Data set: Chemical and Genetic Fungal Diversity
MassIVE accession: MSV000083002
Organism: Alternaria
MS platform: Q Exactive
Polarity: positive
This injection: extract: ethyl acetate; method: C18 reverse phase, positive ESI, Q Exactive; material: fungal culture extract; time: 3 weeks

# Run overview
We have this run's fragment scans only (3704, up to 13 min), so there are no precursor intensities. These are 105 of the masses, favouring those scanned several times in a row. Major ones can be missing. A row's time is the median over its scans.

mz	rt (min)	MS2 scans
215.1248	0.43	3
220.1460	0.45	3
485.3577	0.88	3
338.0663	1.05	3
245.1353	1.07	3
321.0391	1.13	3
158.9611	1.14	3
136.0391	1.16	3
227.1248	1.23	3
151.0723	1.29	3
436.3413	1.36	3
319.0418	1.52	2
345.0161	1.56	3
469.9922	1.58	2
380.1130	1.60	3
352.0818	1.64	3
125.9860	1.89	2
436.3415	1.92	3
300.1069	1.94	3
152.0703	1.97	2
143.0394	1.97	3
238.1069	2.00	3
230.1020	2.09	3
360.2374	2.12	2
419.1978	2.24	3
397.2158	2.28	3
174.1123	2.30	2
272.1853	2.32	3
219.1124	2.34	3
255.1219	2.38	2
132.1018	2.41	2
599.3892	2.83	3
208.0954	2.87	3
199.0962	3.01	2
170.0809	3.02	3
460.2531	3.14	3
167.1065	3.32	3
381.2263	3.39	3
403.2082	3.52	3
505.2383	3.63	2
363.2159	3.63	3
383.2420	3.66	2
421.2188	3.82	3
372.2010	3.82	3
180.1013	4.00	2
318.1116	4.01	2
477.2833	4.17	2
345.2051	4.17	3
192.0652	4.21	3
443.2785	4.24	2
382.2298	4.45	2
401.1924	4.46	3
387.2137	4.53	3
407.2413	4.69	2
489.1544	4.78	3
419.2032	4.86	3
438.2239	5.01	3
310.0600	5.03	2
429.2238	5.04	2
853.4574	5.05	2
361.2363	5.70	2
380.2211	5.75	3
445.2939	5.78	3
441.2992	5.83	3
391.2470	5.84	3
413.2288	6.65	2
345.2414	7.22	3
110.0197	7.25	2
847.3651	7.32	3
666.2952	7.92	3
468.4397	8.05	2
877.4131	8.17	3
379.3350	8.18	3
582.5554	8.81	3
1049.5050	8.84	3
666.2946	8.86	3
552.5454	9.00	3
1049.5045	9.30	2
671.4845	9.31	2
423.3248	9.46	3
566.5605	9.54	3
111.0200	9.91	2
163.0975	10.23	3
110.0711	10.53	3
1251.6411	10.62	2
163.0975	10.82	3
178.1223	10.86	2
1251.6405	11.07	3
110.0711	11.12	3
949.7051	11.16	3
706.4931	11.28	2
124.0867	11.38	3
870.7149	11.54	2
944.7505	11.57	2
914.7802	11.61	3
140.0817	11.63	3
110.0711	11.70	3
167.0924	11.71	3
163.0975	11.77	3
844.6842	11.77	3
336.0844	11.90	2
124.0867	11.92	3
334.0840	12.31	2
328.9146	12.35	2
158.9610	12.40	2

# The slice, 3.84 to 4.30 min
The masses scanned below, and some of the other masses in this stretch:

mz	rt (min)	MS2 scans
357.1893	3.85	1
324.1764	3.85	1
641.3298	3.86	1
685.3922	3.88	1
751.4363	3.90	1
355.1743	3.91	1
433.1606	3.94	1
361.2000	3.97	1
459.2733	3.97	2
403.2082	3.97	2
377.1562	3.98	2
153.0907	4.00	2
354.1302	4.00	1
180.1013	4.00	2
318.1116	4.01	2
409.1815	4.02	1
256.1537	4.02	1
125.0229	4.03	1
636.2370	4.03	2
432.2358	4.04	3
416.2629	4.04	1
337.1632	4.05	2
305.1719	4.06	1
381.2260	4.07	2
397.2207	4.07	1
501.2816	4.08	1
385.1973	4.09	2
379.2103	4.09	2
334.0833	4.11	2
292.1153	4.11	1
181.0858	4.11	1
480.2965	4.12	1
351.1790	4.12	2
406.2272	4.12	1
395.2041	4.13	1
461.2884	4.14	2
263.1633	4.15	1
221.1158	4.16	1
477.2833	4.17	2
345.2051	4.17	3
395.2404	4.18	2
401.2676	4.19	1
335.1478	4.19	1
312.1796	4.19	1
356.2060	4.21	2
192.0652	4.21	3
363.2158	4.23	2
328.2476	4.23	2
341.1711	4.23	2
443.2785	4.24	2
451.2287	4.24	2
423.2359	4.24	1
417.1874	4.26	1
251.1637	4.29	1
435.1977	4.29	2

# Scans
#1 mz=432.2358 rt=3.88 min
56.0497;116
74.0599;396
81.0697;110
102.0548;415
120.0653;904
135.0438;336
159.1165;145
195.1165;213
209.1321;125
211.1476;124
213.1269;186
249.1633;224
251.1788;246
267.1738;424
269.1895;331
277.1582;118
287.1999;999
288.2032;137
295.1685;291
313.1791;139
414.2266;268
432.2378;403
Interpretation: Ion formula probably C24H34NO6+. (p = 0.59).
Peaks:
  56.0497: C3H6N+
  74.0599: C3H8NO+
  81.0697: C6H9+
  102.0548: C4H8NO2+
  120.0653: C4H10NO3+
  135.0438: C8H7O2+
  159.1165: C12H15+
  195.1165: C15H15+
  209.1321: C16H17+
  211.1476: C16H19+
  213.1269: C15H17O+
  249.1633: C19H21+
  251.1788: C19H23+
  267.1738: C19H23O+
  269.1895: C19H25O+
  287.1999: C19H27O2+
  295.1685: C20H23O2+
  313.1791: C20H25O3+
  414.2266: C24H32NO5+ (H2O lost)
  432.2378: C24H34NO6+ (precursor)

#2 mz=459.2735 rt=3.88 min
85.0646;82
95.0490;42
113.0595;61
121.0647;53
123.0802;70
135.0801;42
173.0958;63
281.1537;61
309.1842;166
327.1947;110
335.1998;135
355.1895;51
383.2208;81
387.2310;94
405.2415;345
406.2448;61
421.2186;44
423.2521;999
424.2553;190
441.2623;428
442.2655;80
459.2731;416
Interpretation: Composition C27H39O6+; not identified further. (p = 0.99). Class: Steroids and steroid derivatives.
Peaks:
  85.0646: C5H9O+
  95.0490: C6H7O+
  113.0595: C6H9O2+
  121.0647: C8H9O+
  123.0802: C8H11O+
  135.0801: C9H11O+
  173.0958: C12H13O+
  281.1537: C19H21O2+
  309.1842: C21H25O2+
  327.1947: C21H27O3+
  355.1895: C22H27O4+
  383.2208: C24H31O4+ (C3H8O2 lost)
  387.2310: C27H31O2+
  405.2415: C27H33O3+ (3 H2O lost)
  423.2521: C27H35O4+ (2 H2O lost)
  441.2623: C27H37O5+ (H2O lost)
  459.2731: C27H39O6+ (precursor)

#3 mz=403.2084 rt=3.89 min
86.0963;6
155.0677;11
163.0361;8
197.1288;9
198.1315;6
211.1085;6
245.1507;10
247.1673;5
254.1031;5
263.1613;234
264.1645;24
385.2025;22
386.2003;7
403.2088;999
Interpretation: Likely formula C21H32O6 ([M+Na]+, ion C21H32NaO6+). (p = 0.96).
Peaks:
  155.0677: C6H12NaO3+
  245.1507: C14H22NaO2+
  263.1613: C14H24NaO3+
  403.2088: C21H32NaO6+ (precursor)

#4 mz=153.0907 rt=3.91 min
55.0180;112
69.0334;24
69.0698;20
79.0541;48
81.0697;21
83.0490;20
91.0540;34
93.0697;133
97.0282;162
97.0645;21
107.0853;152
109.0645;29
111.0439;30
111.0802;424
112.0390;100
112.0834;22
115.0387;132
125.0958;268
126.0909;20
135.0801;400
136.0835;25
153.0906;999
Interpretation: Composition C9H13O2+; not identified further. (p = 1.00).
Peaks:
  55.0180: C3H3O+ (C6H10O lost)
  69.0334: C4H5O+ (C5H8O lost)
  69.0698: C5H9+ (C4H4O2 lost)
  79.0541: C6H7+ (C3H6O2 lost)
  81.0697: C6H9+ (C3H4O2 lost)
  83.0490: C5H7O+ (C4H6O lost)
  91.0540: C7H7+ (C2H6O2 lost)
  93.0697: C7H9+ (C2H4O2 lost)
  97.0282: C5H5O2+ (C4H8 lost)
  97.0645: C6H9O+ (C3H4O lost)
  107.0853: C8H11+ (CH2O2 lost)
  109.0645: C7H9O+ (C2H4O lost)
  111.0439: C6H7O2+ (C3H6 lost)
  111.0802: C7H11O+ (C2H2O lost)
  125.0958: C8H13O+ (CO lost)
  135.0801: C9H11O+ (H2O lost)
  153.0906: C9H13O2+ (precursor)

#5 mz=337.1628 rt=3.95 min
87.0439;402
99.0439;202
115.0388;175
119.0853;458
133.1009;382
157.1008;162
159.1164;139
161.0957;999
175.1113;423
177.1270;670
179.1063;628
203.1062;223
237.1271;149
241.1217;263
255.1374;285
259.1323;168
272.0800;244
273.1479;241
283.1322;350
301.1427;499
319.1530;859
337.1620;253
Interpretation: Likely formula C18H24O6 ([M+H]+, ion C18H25O6+). (p = 0.75).
Peaks:
  87.0439: C4H7O2+
  99.0439: C5H7O2+
  115.0388: C5H7O3+
  119.0853: C9H11+
  133.1009: C10H13+
  157.1008: C12H13+
  159.1164: C12H15+
  161.0957: C11H13O+
  175.1113: C12H15O+
  177.1270: C12H17O+
  179.1063: C11H15O2+
  203.1062: C13H15O2+
  237.1271: C17H17O+
  241.1217: C16H17O2+
  255.1374: C17H19O2+
  259.1323: C16H19O3+ (C2H6O3 lost)
  273.1479: C17H21O3+ (CH2O2 + H2O lost)
  283.1322: C18H19O3+ (3 H2O lost)
  301.1427: C18H21O4+ (2 H2O lost)
  319.1530: C18H23O5+ (H2O lost)
  337.1620: C18H25O6+ (precursor)
Chance of each structure for C18H24O6 [M+H]+:
  Dihydrotetrodecamycin, CC1OC(=O)C2=C1OC1C(O)C3(O)CCCCC3C(C)(C2=O)C1C: 0.05
  CC(CCC(=O)O)C1=CCC2(C)OC3=C(CC12)C(=O)C(O)CC3O (in silico): 0.03
  not listed: 0.92

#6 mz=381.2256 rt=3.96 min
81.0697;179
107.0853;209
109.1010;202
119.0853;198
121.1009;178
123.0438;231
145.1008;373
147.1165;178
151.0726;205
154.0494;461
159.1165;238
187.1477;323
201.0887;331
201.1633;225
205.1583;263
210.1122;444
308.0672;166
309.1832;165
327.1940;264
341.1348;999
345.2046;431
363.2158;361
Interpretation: Likely formula C21H32O6 ([M+H]+, ion C21H33O6+). (p = 0.91).
Peaks:
  81.0697: C6H9+
  107.0853: C8H11+
  109.1010: C8H13+
  119.0853: C9H11+
  123.0438: C7H7O2+
  145.1008: C11H13+
  147.1165: C11H15+
  159.1165: C12H15+
  187.1477: C14H19+
  201.1633: C15H21+
  205.1583: C14H21O+
  309.1832: C21H25O2+
  327.1940: C21H27O3+ (3 H2O lost)
  345.2046: C21H29O4+ (2 H2O lost)
  363.2158: C21H31O5+ (H2O lost)

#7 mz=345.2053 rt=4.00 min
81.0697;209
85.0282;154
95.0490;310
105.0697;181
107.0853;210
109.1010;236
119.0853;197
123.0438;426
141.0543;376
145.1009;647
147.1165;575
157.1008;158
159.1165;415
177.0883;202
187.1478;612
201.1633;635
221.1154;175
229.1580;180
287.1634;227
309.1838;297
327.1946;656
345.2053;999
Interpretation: Composition C21H29O4+; not identified further. (p = 1.00).
Peaks:
  81.0697: C6H9+
  85.0282: C4H5O2+
  95.0490: C6H7O+
  105.0697: C8H9+
  107.0853: C8H11+
  109.1010: C8H13+
  119.0853: C9H11+
  123.0438: C7H7O2+
  141.0543: C7H9O3+
  145.1009: C11H13+
  147.1165: C11H15+
  157.1008: C12H13+
  159.1165: C12H15+
  187.1478: C14H19+
  201.1633: C15H21+
  229.1580: C16H21O+
  287.1634: C18H23O3+ (C3H6O lost)
  309.1838: C21H25O2+ (2 H2O lost)
  327.1946: C21H27O3+ (H2O lost)
  345.2053: C21H29O4+ (precursor)

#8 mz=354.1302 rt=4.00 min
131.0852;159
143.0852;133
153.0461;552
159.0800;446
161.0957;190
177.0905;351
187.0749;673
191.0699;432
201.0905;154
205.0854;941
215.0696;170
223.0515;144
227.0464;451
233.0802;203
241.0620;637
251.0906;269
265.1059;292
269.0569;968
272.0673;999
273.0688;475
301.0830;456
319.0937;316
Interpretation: Ion formula probably C14H25ClNO7+. (p = 0.79).
Peaks:
  131.0852: C10H11+
  143.0852: C11H11+
  153.0461: C9H10Cl+
  159.0800: C11H11O+
  161.0957: C11H13O+
  177.0905: C11H13O2+
  187.0749: C12H11O2+
  191.0699: C11H11O3+
  201.0905: C13H13O2+
  205.0854: C12H13O3+
  215.0696: C10H14ClNO2+•
  223.0515: C12H12ClO2+
  227.0464: C11H12ClO3+
  241.0620: C12H14ClO3+
  269.0569: C13H14ClO4+
  272.0673: C12H15ClNO4+
  301.0830: C14H18ClO5+ (2 H2O + NH3 lost)
  319.0937: C14H20ClO6+ (H2O + NH3 lost)

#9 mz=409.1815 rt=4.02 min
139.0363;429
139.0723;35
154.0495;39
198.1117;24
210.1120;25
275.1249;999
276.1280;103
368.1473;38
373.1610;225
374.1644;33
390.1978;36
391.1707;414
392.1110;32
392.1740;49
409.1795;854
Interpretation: Mass differences fit H2O to 391.1707, 2 H2O to 373.1610. Formula: undetermined. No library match.

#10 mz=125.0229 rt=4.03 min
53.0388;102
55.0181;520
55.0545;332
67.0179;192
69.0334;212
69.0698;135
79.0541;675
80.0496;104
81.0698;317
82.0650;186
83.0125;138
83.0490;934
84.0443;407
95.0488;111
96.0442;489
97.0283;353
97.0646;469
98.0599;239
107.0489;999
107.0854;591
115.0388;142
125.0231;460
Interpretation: Composition C6H5O3+; not identified further. This scan alone may not settle the call.

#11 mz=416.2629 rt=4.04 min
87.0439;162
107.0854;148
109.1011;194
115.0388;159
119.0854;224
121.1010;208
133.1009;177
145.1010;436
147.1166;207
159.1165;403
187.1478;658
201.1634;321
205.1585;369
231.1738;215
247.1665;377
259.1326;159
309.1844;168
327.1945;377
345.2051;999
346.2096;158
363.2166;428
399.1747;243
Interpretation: Likely formula C21H34O7 ([M+NH4]+, ion C21H38NO7+). (p = 0.81).
Peaks:
  87.0439: C4H7O2+
  107.0854: C8H11+
  109.1011: C8H13+
  115.0388: C5H7O3+
  119.0854: C9H11+
  133.1009: C10H13+
  145.1010: C11H13+
  147.1166: C11H15+
  159.1165: C12H15+
  187.1478: C14H19+
  201.1634: C15H21+
  205.1585: C14H21O+
  327.1945: C21H27O3+
  345.2051: C21H29O4+
  363.2166: C21H31O5+ (2 H2O + NH3 lost)

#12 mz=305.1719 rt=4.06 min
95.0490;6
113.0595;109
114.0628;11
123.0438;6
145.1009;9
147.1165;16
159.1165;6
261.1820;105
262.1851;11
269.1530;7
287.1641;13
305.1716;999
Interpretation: Ion formula probably C16H26NaO4+. (p = 0.68).
Peaks:
  95.0490: C6H7O+
  113.0595: C6H9O2+
  123.0438: C7H7O2+
  145.1009: C11H13+
  147.1165: C11H15+
  159.1165: C12H15+
  261.1820: C15H26NaO2+ (CO2 lost)
  305.1716: C16H26NaO4+ (precursor)

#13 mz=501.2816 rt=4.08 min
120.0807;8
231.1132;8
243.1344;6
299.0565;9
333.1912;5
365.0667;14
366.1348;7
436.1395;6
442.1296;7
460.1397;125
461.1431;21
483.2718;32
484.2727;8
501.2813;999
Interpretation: Ion formula probably C27H42NaO7+. This scan alone may not settle the call.

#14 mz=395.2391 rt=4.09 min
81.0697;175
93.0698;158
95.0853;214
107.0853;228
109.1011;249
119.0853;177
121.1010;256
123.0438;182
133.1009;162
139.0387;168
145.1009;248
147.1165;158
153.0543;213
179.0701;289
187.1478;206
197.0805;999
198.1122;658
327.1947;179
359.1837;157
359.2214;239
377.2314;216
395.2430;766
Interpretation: Low-mass fragments fit 153.0543 C8H9O3+, 147.1165 C11H15+, 145.1009 C11H13+, 139.0387 C7H7O3+, 133.1009 C10H13+, 123.0438 C7H7O2+, 119.0853 C9H11+, 109.1011 C8H13+, 107.0853 C8H11+, 95.0853 C7H11+, 93.0698 C7H9+, 81.0697 C6H9+. Formula: undetermined. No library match.

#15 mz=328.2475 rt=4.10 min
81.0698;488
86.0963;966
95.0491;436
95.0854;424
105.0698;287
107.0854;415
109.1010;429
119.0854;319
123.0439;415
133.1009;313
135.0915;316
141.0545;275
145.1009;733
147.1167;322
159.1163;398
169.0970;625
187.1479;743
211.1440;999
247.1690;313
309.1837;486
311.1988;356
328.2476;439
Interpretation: Ion formula probably C18H34NO4+. (p = 0.73).
Peaks:
  81.0698: C6H9+
  95.0491: C6H7O+
  95.0854: C7H11+
  105.0698: C8H9+
  107.0854: C8H11+
  109.1010: C8H13+
  119.0854: C9H11+
  123.0439: C7H7O2+
  133.1009: C10H13+
  141.0545: C7H9O3+
  145.1009: C11H13+
  147.1167: C11H15+
  159.1163: C12H15+
  247.1690: C16H23O2+
  328.2476: C18H34NO4+ (precursor)

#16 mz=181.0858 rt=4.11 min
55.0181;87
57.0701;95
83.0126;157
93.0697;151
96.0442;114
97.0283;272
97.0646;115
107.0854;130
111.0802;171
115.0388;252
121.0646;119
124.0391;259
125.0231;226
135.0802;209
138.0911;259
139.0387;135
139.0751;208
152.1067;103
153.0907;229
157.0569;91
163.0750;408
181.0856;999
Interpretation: Mass differences fit H2O to 163.0750, CO to 153.0907, CH2O2 to 135.0802, C4H8 to 125.0231. Low-mass fragments fit 139.0387 C7H7O3+, 135.0802 C9H11O+, 125.0231 C6H5O3+, 124.0391 C6H6NO2+, 121.0646 C8H9O+, 115.0388 C5H7O3+, 111.0802 C7H11O+, 107.0854 C8H11+, 97.0646 C6H9O+, 97.0283 C5H5O2+, 93.0697 C7H9+, 83.0126 C4H3O2+, 57.0701 C4H9+, 55.0181 C3H3O+. Formula: undetermined. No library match.

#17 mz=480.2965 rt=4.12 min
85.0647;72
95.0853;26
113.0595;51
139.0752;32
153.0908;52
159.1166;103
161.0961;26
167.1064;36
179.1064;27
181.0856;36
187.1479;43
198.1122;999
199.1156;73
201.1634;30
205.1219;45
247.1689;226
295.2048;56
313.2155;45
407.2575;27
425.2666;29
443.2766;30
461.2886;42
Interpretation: Low-mass fragments fit 159.1166 C12H15+, 113.0595 C6H9O2+, 85.0647 C5H9O+. Formula: undetermined. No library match.

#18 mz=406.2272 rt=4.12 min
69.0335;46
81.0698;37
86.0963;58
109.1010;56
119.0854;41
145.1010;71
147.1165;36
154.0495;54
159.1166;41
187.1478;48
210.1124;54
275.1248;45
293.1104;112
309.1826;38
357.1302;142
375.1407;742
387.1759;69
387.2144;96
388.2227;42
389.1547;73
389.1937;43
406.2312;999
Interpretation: Ion formula probably C21H34NaO6+. The selected precursor is its M+1 isotope peak.

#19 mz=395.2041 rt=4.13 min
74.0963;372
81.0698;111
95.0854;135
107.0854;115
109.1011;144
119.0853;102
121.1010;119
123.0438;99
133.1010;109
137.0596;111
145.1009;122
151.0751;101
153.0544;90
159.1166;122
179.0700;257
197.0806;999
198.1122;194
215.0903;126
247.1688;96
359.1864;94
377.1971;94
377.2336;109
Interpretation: Ion formula probably C21H31O7+. This scan alone may not settle the call. (p = 0.59).
Peaks:
  81.0698: C6H9+
  95.0854: C7H11+
  107.0854: C8H11+
  109.1011: C8H13+
  119.0853: C9H11+
  123.0438: C7H7O2+
  133.1010: C10H13+
  137.0596: C8H9O2+
  145.1009: C11H13+
  151.0751: C9H11O2+
  153.0544: C8H9O3+
  159.1166: C12H15+
  179.0700: C10H11O3+
  197.0806: C10H13O4+
  215.0903: C10H15O5+
  247.1688: C16H23O2+
Chance of each structure for C21H30O7 [M+H]+:
  Emerone C, Cc1oc(=O)c2c(c1C)OC1(C)C(C2)C(C)C(C)(O)OC1C(O)C(=O)C(C)C: 0.21
  not listed: 0.79

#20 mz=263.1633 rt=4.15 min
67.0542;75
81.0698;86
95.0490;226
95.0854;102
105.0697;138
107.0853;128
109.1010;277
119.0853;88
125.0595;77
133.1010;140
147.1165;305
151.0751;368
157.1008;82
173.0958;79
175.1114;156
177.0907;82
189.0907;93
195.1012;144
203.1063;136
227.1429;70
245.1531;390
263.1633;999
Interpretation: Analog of Alloalantolactone (C=C1C(=O)OC2CC3(C)CCCC(C)=C3CC12); mass difference +30.0106, +CH2O. Likely C16H22O3, observed as [M+H]+. Treat the relationship as a lead only.
Peaks:
  67.0542: C5H7+
  81.0698: C6H9+
  95.0854: C7H11+
  105.0697: C8H9+
  107.0853: C8H11+
  109.1010: C8H13+
  119.0853: C9H11+
  125.0595: C7H9O2+
  133.1010: C10H13+
  147.1165: C11H15+
  151.0751: C9H11O2+
  157.1008: C12H13+
  173.0958: C12H13O+ (C4H10O2 lost)
  175.1114: C12H15O+ (C4H8O2 lost)
  177.0907: C11H13O2+ (C5H10O lost)
  189.0907: C12H13O2+ (C4H10O lost)
  203.1063: C13H15O2+ (C3H8O lost)
  227.1429: C16H19O+ (2 H2O lost)
  245.1531: C16H21O2+ (H2O lost)
  263.1633: C16H23O3+ (precursor)

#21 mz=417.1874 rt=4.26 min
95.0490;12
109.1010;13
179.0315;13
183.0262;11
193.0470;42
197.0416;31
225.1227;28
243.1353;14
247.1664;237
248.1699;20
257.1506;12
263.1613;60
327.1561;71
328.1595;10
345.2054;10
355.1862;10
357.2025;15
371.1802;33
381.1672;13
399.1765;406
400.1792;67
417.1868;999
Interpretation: Likely formula C21H30O7 ([M+Na]+, ion C21H30NaO7+). (p = 0.95).
Peaks:
  193.0470: C8H10NaO4+
  197.0416: C7H10NaO5+
  247.1664: C14H24NaO2+
  263.1613: C14H24NaO3+
  327.1561: C18H24NaO4+ (C3H6O3 lost)
  399.1765: C21H28NaO6+ (H2O lost)
  417.1868: C21H30NaO7+ (precursor)

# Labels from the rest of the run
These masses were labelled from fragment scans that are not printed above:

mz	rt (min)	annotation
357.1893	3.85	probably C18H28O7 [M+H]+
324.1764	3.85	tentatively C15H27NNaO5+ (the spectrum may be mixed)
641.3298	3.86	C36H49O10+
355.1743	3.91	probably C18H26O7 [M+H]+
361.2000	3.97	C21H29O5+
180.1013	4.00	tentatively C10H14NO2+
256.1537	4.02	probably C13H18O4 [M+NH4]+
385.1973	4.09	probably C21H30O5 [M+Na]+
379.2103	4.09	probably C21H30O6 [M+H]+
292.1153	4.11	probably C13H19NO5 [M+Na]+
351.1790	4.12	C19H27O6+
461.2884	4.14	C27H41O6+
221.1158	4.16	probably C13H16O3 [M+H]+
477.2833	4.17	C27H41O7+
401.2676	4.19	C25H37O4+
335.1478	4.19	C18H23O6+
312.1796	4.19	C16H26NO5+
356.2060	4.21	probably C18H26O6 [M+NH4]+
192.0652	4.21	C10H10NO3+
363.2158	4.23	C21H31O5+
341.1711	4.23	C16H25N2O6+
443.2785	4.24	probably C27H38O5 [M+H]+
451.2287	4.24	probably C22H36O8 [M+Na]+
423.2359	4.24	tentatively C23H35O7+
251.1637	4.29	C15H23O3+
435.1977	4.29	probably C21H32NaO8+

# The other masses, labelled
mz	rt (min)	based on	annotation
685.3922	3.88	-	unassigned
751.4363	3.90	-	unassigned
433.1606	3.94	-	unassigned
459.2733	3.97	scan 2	C27H39O6+
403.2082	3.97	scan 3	probably C21H32O6 [M+Na]+
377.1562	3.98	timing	probably [M+Na]+ of the molecule that gives 355.1743 (C18H26O7)
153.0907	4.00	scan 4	C9H13O2+
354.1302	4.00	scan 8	tentatively C14H25ClNO7+
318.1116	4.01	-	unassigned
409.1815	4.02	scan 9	unassigned
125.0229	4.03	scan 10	probably C6H5O3+
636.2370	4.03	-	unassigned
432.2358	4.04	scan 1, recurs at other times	tentatively C24H34NO6+ (perhaps background, or a peak's tail)
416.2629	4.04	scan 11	probably C21H34O7 [M+NH4]+
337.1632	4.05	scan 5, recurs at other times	probably C18H24O6 [M+H]+ (perhaps background, or a peak's tail)
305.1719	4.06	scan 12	tentatively C16H26NaO4+
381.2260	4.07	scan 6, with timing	probably [M+H-H2O]+ of the molecule that gives 416.2629 (C21H34O7)
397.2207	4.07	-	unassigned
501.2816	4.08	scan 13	tentatively C27H42NaO7+
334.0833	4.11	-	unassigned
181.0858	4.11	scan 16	unassigned
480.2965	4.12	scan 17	unassigned
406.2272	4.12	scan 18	perhaps an isotope peak of C21H34NaO6+
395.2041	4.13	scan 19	tentatively C21H31O7+
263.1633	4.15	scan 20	probably C16H22O3 [M+H]+
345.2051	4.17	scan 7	C21H29O4+
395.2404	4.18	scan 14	unassigned
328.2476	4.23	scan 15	tentatively C18H34NO4+
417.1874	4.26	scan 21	probably C21H30O7 [M+Na]+

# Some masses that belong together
- At 3.91 min, 2 masses probably come from one molecule, C18H26O7: 355.1743 [M+H]+ and 377.1562 [M+Na]+.
- At 4.04 min, 2 masses probably come from one molecule, C21H34O7: 416.2629 [M+NH4]+ and 381.2260 [M+H-H2O]+.